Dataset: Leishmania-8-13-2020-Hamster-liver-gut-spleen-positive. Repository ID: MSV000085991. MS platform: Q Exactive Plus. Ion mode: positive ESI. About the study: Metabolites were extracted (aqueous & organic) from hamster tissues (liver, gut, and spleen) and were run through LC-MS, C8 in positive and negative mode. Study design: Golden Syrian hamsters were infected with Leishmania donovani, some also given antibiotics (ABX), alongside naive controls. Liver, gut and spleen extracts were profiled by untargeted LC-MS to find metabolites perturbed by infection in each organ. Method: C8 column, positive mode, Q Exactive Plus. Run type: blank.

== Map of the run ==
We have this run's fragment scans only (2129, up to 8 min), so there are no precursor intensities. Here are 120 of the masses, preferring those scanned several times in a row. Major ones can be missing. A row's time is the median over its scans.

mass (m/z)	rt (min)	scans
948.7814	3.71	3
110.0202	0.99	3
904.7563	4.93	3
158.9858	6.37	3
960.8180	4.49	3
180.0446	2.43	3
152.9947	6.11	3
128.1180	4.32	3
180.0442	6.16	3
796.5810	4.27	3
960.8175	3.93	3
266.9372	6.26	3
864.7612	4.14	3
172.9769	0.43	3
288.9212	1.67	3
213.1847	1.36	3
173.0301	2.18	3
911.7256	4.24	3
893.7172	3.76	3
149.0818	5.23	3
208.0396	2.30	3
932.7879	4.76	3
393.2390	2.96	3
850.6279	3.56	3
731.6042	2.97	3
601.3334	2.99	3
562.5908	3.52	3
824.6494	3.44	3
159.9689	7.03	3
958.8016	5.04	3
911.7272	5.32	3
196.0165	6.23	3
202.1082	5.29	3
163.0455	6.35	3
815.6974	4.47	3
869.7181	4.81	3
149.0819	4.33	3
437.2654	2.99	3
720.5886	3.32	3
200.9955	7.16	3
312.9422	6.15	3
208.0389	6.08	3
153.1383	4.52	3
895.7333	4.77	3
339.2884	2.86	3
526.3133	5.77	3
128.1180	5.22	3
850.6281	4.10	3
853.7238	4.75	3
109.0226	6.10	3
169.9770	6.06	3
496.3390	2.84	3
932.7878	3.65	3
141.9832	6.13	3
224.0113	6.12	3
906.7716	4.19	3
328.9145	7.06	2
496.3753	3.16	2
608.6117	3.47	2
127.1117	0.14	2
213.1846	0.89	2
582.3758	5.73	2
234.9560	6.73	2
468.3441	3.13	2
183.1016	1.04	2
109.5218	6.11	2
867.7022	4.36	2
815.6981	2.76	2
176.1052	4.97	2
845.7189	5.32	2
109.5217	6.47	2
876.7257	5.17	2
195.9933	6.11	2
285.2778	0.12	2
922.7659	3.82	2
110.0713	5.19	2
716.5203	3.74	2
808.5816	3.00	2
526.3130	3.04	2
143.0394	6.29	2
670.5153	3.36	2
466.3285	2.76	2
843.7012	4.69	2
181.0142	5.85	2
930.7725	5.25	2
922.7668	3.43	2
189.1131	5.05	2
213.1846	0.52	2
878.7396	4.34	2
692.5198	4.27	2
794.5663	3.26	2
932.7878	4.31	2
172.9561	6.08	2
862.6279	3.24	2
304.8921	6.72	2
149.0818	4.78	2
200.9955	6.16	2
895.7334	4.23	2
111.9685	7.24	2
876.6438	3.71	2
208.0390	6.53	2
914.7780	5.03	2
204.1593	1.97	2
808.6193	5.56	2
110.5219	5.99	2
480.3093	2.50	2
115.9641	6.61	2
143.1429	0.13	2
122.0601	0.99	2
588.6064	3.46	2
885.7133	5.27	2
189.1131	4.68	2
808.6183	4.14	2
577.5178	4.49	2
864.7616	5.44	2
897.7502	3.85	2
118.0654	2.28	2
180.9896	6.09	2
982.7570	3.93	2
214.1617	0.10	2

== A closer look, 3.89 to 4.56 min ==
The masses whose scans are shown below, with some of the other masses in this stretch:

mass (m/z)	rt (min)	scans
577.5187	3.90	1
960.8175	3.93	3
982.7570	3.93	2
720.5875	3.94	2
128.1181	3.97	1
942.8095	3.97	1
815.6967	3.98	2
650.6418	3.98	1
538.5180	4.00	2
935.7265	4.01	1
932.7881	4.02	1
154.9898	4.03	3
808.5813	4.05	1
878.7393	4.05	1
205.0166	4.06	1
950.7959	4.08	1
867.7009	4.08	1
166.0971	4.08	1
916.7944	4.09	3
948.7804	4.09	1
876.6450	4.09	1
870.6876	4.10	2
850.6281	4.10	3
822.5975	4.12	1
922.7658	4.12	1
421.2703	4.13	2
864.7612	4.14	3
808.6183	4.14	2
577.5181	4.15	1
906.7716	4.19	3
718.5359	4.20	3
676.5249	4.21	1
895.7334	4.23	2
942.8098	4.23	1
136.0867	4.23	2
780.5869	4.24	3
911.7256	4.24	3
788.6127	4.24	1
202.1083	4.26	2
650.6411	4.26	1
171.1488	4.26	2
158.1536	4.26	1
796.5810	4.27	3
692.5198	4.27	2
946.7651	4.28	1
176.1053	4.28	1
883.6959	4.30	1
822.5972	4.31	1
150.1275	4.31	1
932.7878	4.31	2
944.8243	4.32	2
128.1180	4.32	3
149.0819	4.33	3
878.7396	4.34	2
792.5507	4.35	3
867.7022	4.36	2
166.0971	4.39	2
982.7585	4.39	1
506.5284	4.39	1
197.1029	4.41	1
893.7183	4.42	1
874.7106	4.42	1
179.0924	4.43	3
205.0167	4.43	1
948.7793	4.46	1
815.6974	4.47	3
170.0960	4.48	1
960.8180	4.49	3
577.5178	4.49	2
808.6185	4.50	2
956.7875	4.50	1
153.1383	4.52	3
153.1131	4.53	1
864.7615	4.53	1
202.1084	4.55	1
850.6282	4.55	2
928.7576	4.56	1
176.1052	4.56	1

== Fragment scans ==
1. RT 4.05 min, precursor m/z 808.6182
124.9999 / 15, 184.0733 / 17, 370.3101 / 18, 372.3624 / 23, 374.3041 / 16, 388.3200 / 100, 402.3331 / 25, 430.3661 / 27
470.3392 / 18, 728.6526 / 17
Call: No annotation.

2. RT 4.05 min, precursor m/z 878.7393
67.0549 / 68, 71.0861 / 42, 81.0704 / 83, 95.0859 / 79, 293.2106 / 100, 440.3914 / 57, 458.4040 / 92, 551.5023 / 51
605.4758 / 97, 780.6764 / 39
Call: Low-mass fragments fit 95.0859 C7H11+, 81.0704 C6H9+, 71.0861 C5H11+, 67.0549 C5H7+.

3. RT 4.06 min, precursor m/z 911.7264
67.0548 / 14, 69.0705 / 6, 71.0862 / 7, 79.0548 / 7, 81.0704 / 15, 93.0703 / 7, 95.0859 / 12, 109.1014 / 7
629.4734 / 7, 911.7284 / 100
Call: Low-mass fragments fit 109.1014 C8H13+, 95.0859 C7H11+, 93.0703 C7H9+, 81.0704 C6H9+, 79.0548 C6H7+, 71.0862 C5H11+, 69.0705 C5H9+, 67.0548 C5H7+.

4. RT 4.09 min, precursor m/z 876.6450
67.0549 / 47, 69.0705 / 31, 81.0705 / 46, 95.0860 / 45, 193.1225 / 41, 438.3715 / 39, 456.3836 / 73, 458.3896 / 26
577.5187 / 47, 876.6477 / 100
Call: Best ion formula, uncertain: C51H91NO8P+.
Peak formulas, by exact mass: 876.6477 C51H91NO8P+ precursor | 577.5187 C37H69O4+ | 456.3836 C30H50NO2+ | 438.3715 C23H53NO4P+ | 193.1225 C12H17O2+ | 95.0860 C7H11+ | 81.0705 C6H9+ | 69.0705 C5H9+ | 67.0549 C5H7+

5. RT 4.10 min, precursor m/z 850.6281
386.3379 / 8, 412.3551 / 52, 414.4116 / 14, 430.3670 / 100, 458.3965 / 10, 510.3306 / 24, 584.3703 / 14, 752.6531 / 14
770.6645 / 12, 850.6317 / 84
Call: Neutral losses: HPO3 to 770.6645, H3PO4 to 752.6531.

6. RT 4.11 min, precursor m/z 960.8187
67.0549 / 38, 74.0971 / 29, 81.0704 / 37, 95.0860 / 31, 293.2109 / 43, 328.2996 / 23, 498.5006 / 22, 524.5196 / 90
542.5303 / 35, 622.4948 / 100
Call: Low-mass fragments fit 95.0860 C7H11+, 81.0704 C6H9+, 74.0971 C4H12N+, 67.0549 C5H7+.

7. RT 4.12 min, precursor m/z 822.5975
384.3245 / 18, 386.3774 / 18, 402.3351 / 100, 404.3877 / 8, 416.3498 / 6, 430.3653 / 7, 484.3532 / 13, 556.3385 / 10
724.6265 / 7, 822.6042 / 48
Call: Composition C47H85NO8P+; not identified further. Class: Glycerophospholipids. This scan alone may not settle the call.
Peak formulas, by exact mass: 822.6042 C47H85NO8P+ precursor | 724.6265 C47H82NO4+

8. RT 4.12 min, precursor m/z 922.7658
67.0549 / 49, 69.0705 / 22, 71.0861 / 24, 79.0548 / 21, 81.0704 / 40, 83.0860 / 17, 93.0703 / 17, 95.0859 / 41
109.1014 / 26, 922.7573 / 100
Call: Low-mass fragments fit 109.1014 C8H13+, 95.0859 C7H11+, 93.0703 C7H9+, 83.0860 C6H11+, 81.0704 C6H9+, 79.0548 C6H7+, 71.0861 C5H11+, 69.0705 C5H9+, 67.0549 C5H7+.

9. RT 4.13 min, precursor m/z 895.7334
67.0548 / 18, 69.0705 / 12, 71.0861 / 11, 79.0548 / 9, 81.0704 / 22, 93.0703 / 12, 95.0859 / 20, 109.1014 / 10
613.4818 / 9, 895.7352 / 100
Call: Low-mass fragments fit 109.1014 C8H13+, 95.0859 C7H11+, 93.0703 C7H9+, 81.0704 C6H9+, 79.0548 C6H7+, 71.0861 C5H11+, 69.0705 C5H9+, 67.0548 C5H7+.

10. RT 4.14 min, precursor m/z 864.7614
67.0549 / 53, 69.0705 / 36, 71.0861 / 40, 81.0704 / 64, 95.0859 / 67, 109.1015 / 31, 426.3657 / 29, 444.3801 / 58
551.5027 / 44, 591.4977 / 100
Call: Best ion formula, uncertain: C53H102NO7+.
Peak formulas, by exact mass: 591.4977 C37H67O5+ | 551.5027 C35H67O4+ | 109.1015 C8H13+ | 95.0859 C7H11+ | 81.0704 C6H9+ | 71.0861 C5H11+ | 69.0705 C5H9+ | 67.0549 C5H7+

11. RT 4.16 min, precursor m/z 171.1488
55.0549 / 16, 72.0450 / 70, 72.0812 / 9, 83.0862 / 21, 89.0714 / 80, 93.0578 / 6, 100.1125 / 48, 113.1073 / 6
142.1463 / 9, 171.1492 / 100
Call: Likely formula C9H18N2O ([M+H]+, ion C9H19N2O+).
Peak formulas, by exact mass: 171.1492 C9H19N2O+ precursor | 113.1073 C6H13N2+ | 100.1125 C6H14N+ | 89.0714 C3H9N2O+ | 83.0862 C6H11+ | 72.0812 C4H10N+ | 72.0450 C3H6NO+ | 55.0549 C4H7+

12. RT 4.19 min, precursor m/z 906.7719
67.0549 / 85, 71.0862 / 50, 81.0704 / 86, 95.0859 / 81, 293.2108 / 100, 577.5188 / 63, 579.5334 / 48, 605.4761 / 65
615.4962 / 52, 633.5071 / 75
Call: Low-mass fragments fit 95.0859 C7H11+, 81.0704 C6H9+, 71.0862 C5H11+, 67.0549 C5H7+.

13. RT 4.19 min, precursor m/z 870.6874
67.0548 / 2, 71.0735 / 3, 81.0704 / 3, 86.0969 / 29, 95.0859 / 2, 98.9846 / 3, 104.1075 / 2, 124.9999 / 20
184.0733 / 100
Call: Likely formula C50H96NO8P ([M+H]+, ion C50H97NO8P+).
Peak formulas, by exact mass: 184.0733 C5H15NO4P+ | 124.9999 C2H6O4P+ | 86.0969 C5H12N+

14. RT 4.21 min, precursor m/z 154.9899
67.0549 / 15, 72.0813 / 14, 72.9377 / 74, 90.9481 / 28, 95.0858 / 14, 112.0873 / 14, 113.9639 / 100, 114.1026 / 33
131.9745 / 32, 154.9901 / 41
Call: Probably not a sample metabolite as such: iron adduct ion, FeC4H7N2O+.

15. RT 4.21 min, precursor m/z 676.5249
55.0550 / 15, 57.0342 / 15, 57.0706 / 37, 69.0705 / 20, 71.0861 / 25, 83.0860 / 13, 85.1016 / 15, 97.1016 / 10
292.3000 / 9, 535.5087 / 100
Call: Best ion formula, uncertain: C37H75NO7P+.
Peak formulas, by exact mass: 535.5087 C35H67O3+ | 292.3000 C20H38N+ | 97.1016 C7H13+ | 85.1016 C6H13+ | 83.0860 C6H11+ | 71.0861 C5H11+ | 69.0705 C5H9+ | 57.0706 C4H9+ | 57.0342 C3H5O+ | 55.0550 C4H7+

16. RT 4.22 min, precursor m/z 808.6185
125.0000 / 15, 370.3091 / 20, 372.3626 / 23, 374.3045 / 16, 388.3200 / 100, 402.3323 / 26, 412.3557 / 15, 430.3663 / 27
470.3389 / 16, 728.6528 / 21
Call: Not annotated.

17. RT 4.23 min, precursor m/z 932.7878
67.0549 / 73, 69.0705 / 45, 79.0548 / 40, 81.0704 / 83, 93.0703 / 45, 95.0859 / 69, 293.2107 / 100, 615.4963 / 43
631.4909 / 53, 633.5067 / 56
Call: Best ion formula, uncertain: C57H106NO8+.
Peak formulas, by exact mass: 293.2107 C18H29O3+ | 95.0859 C7H11+ | 93.0703 C7H9+ | 81.0704 C6H9+ | 79.0548 C6H7+ | 69.0705 C5H9+ | 67.0549 C5H7+

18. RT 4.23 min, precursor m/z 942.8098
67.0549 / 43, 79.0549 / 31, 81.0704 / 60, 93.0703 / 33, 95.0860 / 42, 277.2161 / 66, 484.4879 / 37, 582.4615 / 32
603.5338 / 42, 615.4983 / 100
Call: Low-mass fragments fit 95.0860 C7H11+, 93.0703 C7H9+, 81.0704 C6H9+, 79.0549 C6H7+, 67.0549 C5H7+.

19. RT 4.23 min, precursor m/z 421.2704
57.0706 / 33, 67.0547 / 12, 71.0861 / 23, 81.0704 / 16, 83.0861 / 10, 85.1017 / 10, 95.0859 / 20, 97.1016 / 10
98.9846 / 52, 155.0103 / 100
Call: Best ion formula, uncertain: C21H42O6P+. Class: Glycerophospholipids.
Peak formulas, by exact mass: 155.0103 C3H8O5P+ | 98.9846 H4O4P+ | 97.1016 C7H13+ | 95.0859 C7H11+ | 85.1017 C6H13+ | 83.0861 C6H11+ | 81.0704 C6H9+ | 71.0861 C5H11+ | 67.0547 C5H7+ | 57.0706 C4H9+
Possible structures for C21H41O6P [M+H]+ (probability): CPA(18:0/0:0), CCCCCCCCCCCCCCCCCC(=O)OCC1COP(=O)(O)O1: 0.41 | not listed: 0.59

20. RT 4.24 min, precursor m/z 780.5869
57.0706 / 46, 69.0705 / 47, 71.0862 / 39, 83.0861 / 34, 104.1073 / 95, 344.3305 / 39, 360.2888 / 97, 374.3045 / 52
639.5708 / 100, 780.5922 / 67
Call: Best ion formula, uncertain: C45H83NO7P+. This scan alone may not settle the call.
Peak formulas, by exact mass: 780.5922 C45H83NO7P+ precursor | 639.5708 C43H75O3+ | 104.1073 C5H14NO+ | 83.0861 C6H11+ | 71.0862 C5H11+ | 69.0705 C5H9+ | 57.0706 C4H9+

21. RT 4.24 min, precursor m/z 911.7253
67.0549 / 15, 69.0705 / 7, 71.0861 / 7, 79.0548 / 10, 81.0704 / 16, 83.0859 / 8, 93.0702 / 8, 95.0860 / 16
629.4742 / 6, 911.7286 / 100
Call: Low-mass fragments fit 95.0860 C7H11+, 93.0702 C7H9+, 83.0859 C6H11+, 81.0704 C6H9+, 79.0548 C6H7+, 71.0861 C5H11+, 69.0705 C5H9+, 67.0549 C5H7+.

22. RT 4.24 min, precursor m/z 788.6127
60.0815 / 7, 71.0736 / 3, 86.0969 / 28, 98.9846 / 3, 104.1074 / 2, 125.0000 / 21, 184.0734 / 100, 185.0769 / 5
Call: Level 3: PC 36:1 | C44H86NO8P | [M+H]+. Only the total of carbons and double bonds is known.
Peak formulas, by exact mass: 184.0734 C5H15NO4P+ | 125.0000 C2H6O4P+ | 86.0969 C5H12N+ | 60.0815 C3H10N+

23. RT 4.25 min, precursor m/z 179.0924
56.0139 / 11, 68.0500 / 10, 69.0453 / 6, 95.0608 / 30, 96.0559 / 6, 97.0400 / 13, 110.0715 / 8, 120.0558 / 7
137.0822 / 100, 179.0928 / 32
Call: Composition C8H11N4O+; not identified further.
Peak formulas, by exact mass: 179.0928 C8H11N4O+ precursor | 137.0822 C6H9N4+ | 120.0558 C6H6N3+ | 110.0715 C5H8N3+ | 97.0400 C4H5N2O+ | 96.0559 C4H6N3+ | 95.0608 C5H7N2+ | 69.0453 C3H5N2+ | 68.0500 C4H6N+ | 56.0139 C2H2NO+

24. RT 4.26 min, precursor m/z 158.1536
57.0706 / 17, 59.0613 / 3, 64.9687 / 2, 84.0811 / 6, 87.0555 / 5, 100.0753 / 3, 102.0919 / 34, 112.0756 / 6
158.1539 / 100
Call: Likely formula C9H19NO ([M+H]+, ion C9H20NO+).
Peak formulas, by exact mass: 158.1539 C9H20NO+ precursor | 102.0919 C5H12NO+ | 100.0753 C5H10NO+ | 84.0811 C5H10N+ | 57.0706 C4H9+
Possible structures for C9H19NO [M+H]+ (probability): N,N-dibutylformamide, CCCCN(C=O)CCCC: 0.11 | N-(2-methylpropyl)pentanamide, CCCCC(=O)NCC(C)C: 0.04 | not listed: 0.85

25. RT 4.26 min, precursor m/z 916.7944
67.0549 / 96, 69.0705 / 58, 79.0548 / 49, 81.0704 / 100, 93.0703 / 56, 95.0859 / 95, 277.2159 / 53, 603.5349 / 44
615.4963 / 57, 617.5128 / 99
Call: Best ion formula, uncertain: C57H106NO7+.
Peak formulas, by exact mass: 603.5349 C39H71O4+ | 277.2159 C18H29O2+ | 95.0859 C7H11+ | 93.0703 C7H9+ | 81.0704 C6H9+ | 79.0548 C6H7+ | 69.0705 C5H9+ | 67.0549 C5H7+

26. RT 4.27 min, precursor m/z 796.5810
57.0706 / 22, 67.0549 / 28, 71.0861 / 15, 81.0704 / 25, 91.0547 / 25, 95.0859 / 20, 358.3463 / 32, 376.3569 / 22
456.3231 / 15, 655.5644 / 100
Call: Composition C45H83NO8P+; not identified further. Class: Glycerophospholipids.
Peak formulas, by exact mass: 376.3569 C25H46NO+ | 95.0859 C7H11+ | 91.0547 C7H7+ | 81.0704 C6H9+ | 71.0861 C5H11+ | 67.0549 C5H7+ | 57.0706 C4H9+

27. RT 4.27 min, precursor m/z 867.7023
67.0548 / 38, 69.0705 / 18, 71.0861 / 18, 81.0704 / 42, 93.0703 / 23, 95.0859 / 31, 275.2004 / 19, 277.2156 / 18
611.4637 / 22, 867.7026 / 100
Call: Best ion formula, uncertain: C53H96NaO7+.
Peak formulas, by exact mass: 867.7026 C53H96NaO7+ precursor | 611.4637 C37H64NaO5+ | 277.2156 C16H30NaO2+ | 95.0859 C7H11+ | 93.0703 C7H9+ | 81.0704 C6H9+ | 71.0861 C5H11+ | 69.0705 C5H9+ | 67.0548 C5H7+

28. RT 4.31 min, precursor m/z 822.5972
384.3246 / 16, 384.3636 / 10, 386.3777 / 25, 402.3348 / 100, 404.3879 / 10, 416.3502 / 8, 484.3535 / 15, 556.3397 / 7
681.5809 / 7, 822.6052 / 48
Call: Best ion formula, uncertain: C47H85NO8P+.
Peak formulas, by exact mass: 822.6052 C47H85NO8P+ precursor | 556.3397 C29H51NO7P+ | 386.3777 C27H48N+ | 384.3636 C27H46N+

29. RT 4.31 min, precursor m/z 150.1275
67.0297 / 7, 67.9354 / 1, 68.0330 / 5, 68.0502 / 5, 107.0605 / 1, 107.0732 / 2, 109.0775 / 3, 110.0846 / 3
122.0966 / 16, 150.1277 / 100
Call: Composition C10H16N+; not identified further.
Peak formulas, by exact mass: 150.1277 C10H16N+ precursor | 122.0966 C8H12N+ | 107.0732 C7H9N+• | 68.0502 C4H6N+

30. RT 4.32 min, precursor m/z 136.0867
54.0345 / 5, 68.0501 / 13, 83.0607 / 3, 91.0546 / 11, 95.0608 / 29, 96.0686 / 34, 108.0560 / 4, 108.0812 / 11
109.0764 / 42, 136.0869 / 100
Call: Composition C7H10N3+; not identified further.
Peak formulas, by exact mass: 136.0869 C7H10N3+ precursor | 109.0764 C6H9N2+ | 108.0560 C5H6N3+ | 95.0608 C5H7N2+ | 83.0607 C4H7N2+ | 68.0501 C4H6N+ | 54.0345 C3H4N+

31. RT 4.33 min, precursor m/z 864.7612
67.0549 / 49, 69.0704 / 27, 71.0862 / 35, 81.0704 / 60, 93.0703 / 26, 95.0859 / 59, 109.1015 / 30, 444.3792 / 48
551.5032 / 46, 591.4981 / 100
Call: Best ion formula, uncertain: C53H102NO7+.
Peak formulas, by exact mass: 591.4981 C37H67O5+ | 551.5032 C35H67O4+ | 109.1015 C8H13+ | 95.0859 C7H11+ | 93.0703 C7H9+ | 81.0704 C6H9+ | 71.0862 C5H11+ | 69.0704 C5H9+ | 67.0549 C5H7+

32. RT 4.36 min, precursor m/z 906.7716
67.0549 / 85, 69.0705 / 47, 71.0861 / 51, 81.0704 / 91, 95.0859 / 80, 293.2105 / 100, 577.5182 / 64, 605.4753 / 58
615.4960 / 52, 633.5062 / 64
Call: Low-mass fragments fit 95.0859 C7H11+, 81.0704 C6H9+, 71.0861 C5H11+, 69.0705 C5H9+, 67.0549 C5H7+.

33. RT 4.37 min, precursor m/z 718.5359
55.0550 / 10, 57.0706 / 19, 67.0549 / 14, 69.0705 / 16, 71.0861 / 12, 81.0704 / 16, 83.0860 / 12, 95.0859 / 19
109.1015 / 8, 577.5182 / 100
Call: phosphatidylethanolamine; PE 34:1; C39H76NO8P; [M+H]+. Only the total of carbons and double bonds is known.
Peak formulas, by exact mass: 577.5182 C37H69O4+ | 109.1015 C8H13+ | 95.0859 C7H11+ | 83.0860 C6H11+ | 81.0704 C6H9+ | 71.0861 C5H11+ | 69.0705 C5H9+ | 67.0549 C5H7+ | 57.0706 C4H9+ | 55.0550 C4H7+

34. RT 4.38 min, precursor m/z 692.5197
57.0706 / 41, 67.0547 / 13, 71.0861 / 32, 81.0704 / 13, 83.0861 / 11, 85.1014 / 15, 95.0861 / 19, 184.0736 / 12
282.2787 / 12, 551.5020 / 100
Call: Composition C37H75NO8P+; not identified further. Class: Glycerophospholipids.
Peak formulas, by exact mass: 184.0736 C5H15NO4P+ | 95.0861 C7H11+ | 85.1014 C6H13+ | 83.0861 C6H11+ | 81.0704 C6H9+ | 71.0861 C5H11+ | 67.0547 C5H7+ | 57.0706 C4H9+

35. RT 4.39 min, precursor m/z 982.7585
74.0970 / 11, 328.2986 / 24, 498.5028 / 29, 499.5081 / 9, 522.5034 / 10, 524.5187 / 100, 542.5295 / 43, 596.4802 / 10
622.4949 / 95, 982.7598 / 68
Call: Low-mass fragments fit 74.0970 C4H12N+.

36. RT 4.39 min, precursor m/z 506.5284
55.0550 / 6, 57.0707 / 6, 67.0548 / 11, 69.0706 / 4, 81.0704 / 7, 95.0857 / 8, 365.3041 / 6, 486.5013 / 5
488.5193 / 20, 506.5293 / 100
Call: Best ion formula, uncertain: C34H68NO+.
Peak formulas, by exact mass: 506.5293 C34H68NO+ precursor | 488.5193 C34H66N+ | 95.0857 C7H11+ | 81.0704 C6H9+ | 69.0706 C5H9+ | 67.0548 C5H7+ | 57.0707 C4H9+ | 55.0550 C4H7+

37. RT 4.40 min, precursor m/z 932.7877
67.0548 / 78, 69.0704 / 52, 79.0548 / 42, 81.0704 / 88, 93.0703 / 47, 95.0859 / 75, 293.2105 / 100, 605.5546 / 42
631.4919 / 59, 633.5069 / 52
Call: Low-mass fragments fit 95.0859 C7H11+, 93.0703 C7H9+, 81.0704 C6H9+, 79.0548 C6H7+, 69.0704 C5H9+, 67.0548 C5H7+.

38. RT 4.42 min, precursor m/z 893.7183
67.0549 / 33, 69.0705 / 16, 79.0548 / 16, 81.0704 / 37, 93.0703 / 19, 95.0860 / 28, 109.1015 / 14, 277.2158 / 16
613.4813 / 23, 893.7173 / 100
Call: Low-mass fragments fit 109.1015 C8H13+, 95.0860 C7H11+, 93.0703 C7H9+, 81.0704 C6H9+, 79.0548 C6H7+, 69.0705 C5H9+, 67.0549 C5H7+.

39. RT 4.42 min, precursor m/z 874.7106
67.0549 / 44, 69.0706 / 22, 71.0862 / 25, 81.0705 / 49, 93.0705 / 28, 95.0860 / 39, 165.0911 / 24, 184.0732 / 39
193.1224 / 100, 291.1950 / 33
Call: Low-mass fragments fit 95.0860 C7H11+, 93.0705 C7H9+, 81.0705 C6H9+, 71.0862 C5H11+, 69.0706 C5H9+, 67.0549 C5H7+.

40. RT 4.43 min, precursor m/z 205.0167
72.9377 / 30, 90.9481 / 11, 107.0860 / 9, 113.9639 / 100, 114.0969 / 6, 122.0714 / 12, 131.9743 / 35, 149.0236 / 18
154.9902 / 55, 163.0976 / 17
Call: Likely inorganic or metal-containing ion.

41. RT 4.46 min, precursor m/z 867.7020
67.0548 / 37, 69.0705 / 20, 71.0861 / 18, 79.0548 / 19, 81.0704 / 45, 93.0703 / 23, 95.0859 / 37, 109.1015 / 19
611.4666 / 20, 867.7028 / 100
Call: Best ion formula, uncertain: C53H96NaO7+.
Peak formulas, by exact mass: 867.7028 C53H96NaO7+ precursor | 611.4666 C37H64NaO5+ | 109.1015 C8H13+ | 95.0859 C7H11+ | 93.0703 C7H9+ | 81.0704 C6H9+ | 79.0548 C6H7+ | 71.0861 C5H11+ | 69.0705 C5H9+ | 67.0548 C5H7+

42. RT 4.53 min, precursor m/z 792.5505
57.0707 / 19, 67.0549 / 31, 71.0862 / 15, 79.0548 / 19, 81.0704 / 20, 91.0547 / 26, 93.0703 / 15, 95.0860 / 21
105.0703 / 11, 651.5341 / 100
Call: Composition C45H79NO8P+; not identified further. Class: Glycerophospholipids.
Peak formulas, by exact mass: 105.0703 C8H9+ | 95.0860 C7H11+ | 93.0703 C7H9+ | 91.0547 C7H7+ | 81.0704 C6H9+ | 79.0548 C6H7+ | 71.0862 C5H11+ | 67.0549 C5H7+ | 57.0707 C4H9+

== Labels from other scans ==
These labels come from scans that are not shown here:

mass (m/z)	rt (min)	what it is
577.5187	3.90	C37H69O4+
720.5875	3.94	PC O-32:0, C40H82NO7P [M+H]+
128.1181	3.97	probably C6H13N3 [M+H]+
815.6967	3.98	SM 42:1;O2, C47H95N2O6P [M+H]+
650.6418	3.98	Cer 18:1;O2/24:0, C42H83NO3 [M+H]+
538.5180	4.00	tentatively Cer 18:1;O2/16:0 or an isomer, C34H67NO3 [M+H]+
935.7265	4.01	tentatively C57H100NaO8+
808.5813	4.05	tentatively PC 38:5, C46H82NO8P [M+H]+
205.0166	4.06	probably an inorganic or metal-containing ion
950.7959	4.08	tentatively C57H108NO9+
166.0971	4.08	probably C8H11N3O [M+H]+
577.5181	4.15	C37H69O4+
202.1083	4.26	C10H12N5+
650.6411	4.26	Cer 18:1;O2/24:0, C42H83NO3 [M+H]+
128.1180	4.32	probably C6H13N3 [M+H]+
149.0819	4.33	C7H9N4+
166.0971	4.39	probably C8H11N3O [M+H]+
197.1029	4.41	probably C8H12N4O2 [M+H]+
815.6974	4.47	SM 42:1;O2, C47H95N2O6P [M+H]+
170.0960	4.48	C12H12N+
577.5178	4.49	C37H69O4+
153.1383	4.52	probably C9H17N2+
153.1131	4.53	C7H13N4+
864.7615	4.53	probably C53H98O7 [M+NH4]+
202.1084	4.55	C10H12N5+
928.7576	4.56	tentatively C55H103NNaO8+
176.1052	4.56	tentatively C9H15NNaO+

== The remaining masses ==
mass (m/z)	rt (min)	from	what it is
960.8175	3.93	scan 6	unknown
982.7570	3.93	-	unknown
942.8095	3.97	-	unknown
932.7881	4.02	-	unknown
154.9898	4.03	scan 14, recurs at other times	probably an iron adduct ion (perhaps background, or a peak's tail)
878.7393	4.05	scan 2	unknown
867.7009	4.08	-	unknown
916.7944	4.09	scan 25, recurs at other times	tentatively C57H106NO7+ (perhaps background, or a peak's tail)
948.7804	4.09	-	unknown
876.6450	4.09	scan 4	tentatively C51H91NO8P+
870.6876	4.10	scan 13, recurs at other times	probably C50H96NO8P [M+H]+ (perhaps background, or a peak's tail)
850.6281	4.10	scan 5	unknown
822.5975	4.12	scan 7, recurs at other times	probably C47H85NO8P+ (perhaps background, or a peak's tail)
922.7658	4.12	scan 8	unknown
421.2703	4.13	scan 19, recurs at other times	tentatively C21H42O6P+ (perhaps background, or a peak's tail)
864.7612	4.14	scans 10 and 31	tentatively C53H102NO7+
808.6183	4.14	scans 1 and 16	unknown
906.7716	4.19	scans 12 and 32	unknown
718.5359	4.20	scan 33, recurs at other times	PE 34:1, C39H76NO8P [M+H]+ (perhaps background, or a peak's tail)
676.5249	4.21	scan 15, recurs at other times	tentatively C37H75NO7P+ (perhaps background, or a peak's tail)
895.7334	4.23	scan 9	unknown
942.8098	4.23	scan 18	unknown
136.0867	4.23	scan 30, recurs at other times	C7H10N3+ (perhaps background, or a peak's tail)
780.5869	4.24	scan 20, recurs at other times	tentatively C45H83NO7P+ (perhaps background, or a peak's tail)
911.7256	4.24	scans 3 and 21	unknown
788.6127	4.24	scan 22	PC 36:1, C44H86NO8P [M+H]+
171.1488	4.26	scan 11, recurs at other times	probably C9H18N2O [M+H]+ (perhaps background, or a peak's tail)
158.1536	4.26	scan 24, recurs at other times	probably C9H19NO [M+H]+ (perhaps background, or a peak's tail)
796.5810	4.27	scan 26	C45H83NO8P+
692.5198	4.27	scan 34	C37H75NO8P+
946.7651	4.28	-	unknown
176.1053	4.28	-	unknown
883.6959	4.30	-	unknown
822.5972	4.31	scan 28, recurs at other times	tentatively C47H85NO8P+ (perhaps background, or a peak's tail)
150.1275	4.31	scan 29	C10H16N+
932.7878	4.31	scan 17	tentatively C57H106NO8+
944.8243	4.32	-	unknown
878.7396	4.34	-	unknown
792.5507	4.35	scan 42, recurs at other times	C45H79NO8P+ (perhaps background, or a peak's tail)
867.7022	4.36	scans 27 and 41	tentatively C53H96NaO7+
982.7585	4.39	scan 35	unknown
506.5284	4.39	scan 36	tentatively C34H68NO+
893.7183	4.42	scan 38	unknown
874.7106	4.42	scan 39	unknown
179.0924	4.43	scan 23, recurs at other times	C8H11N4O+ (perhaps background, or a peak's tail)
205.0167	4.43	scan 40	probably an inorganic or metal-containing ion
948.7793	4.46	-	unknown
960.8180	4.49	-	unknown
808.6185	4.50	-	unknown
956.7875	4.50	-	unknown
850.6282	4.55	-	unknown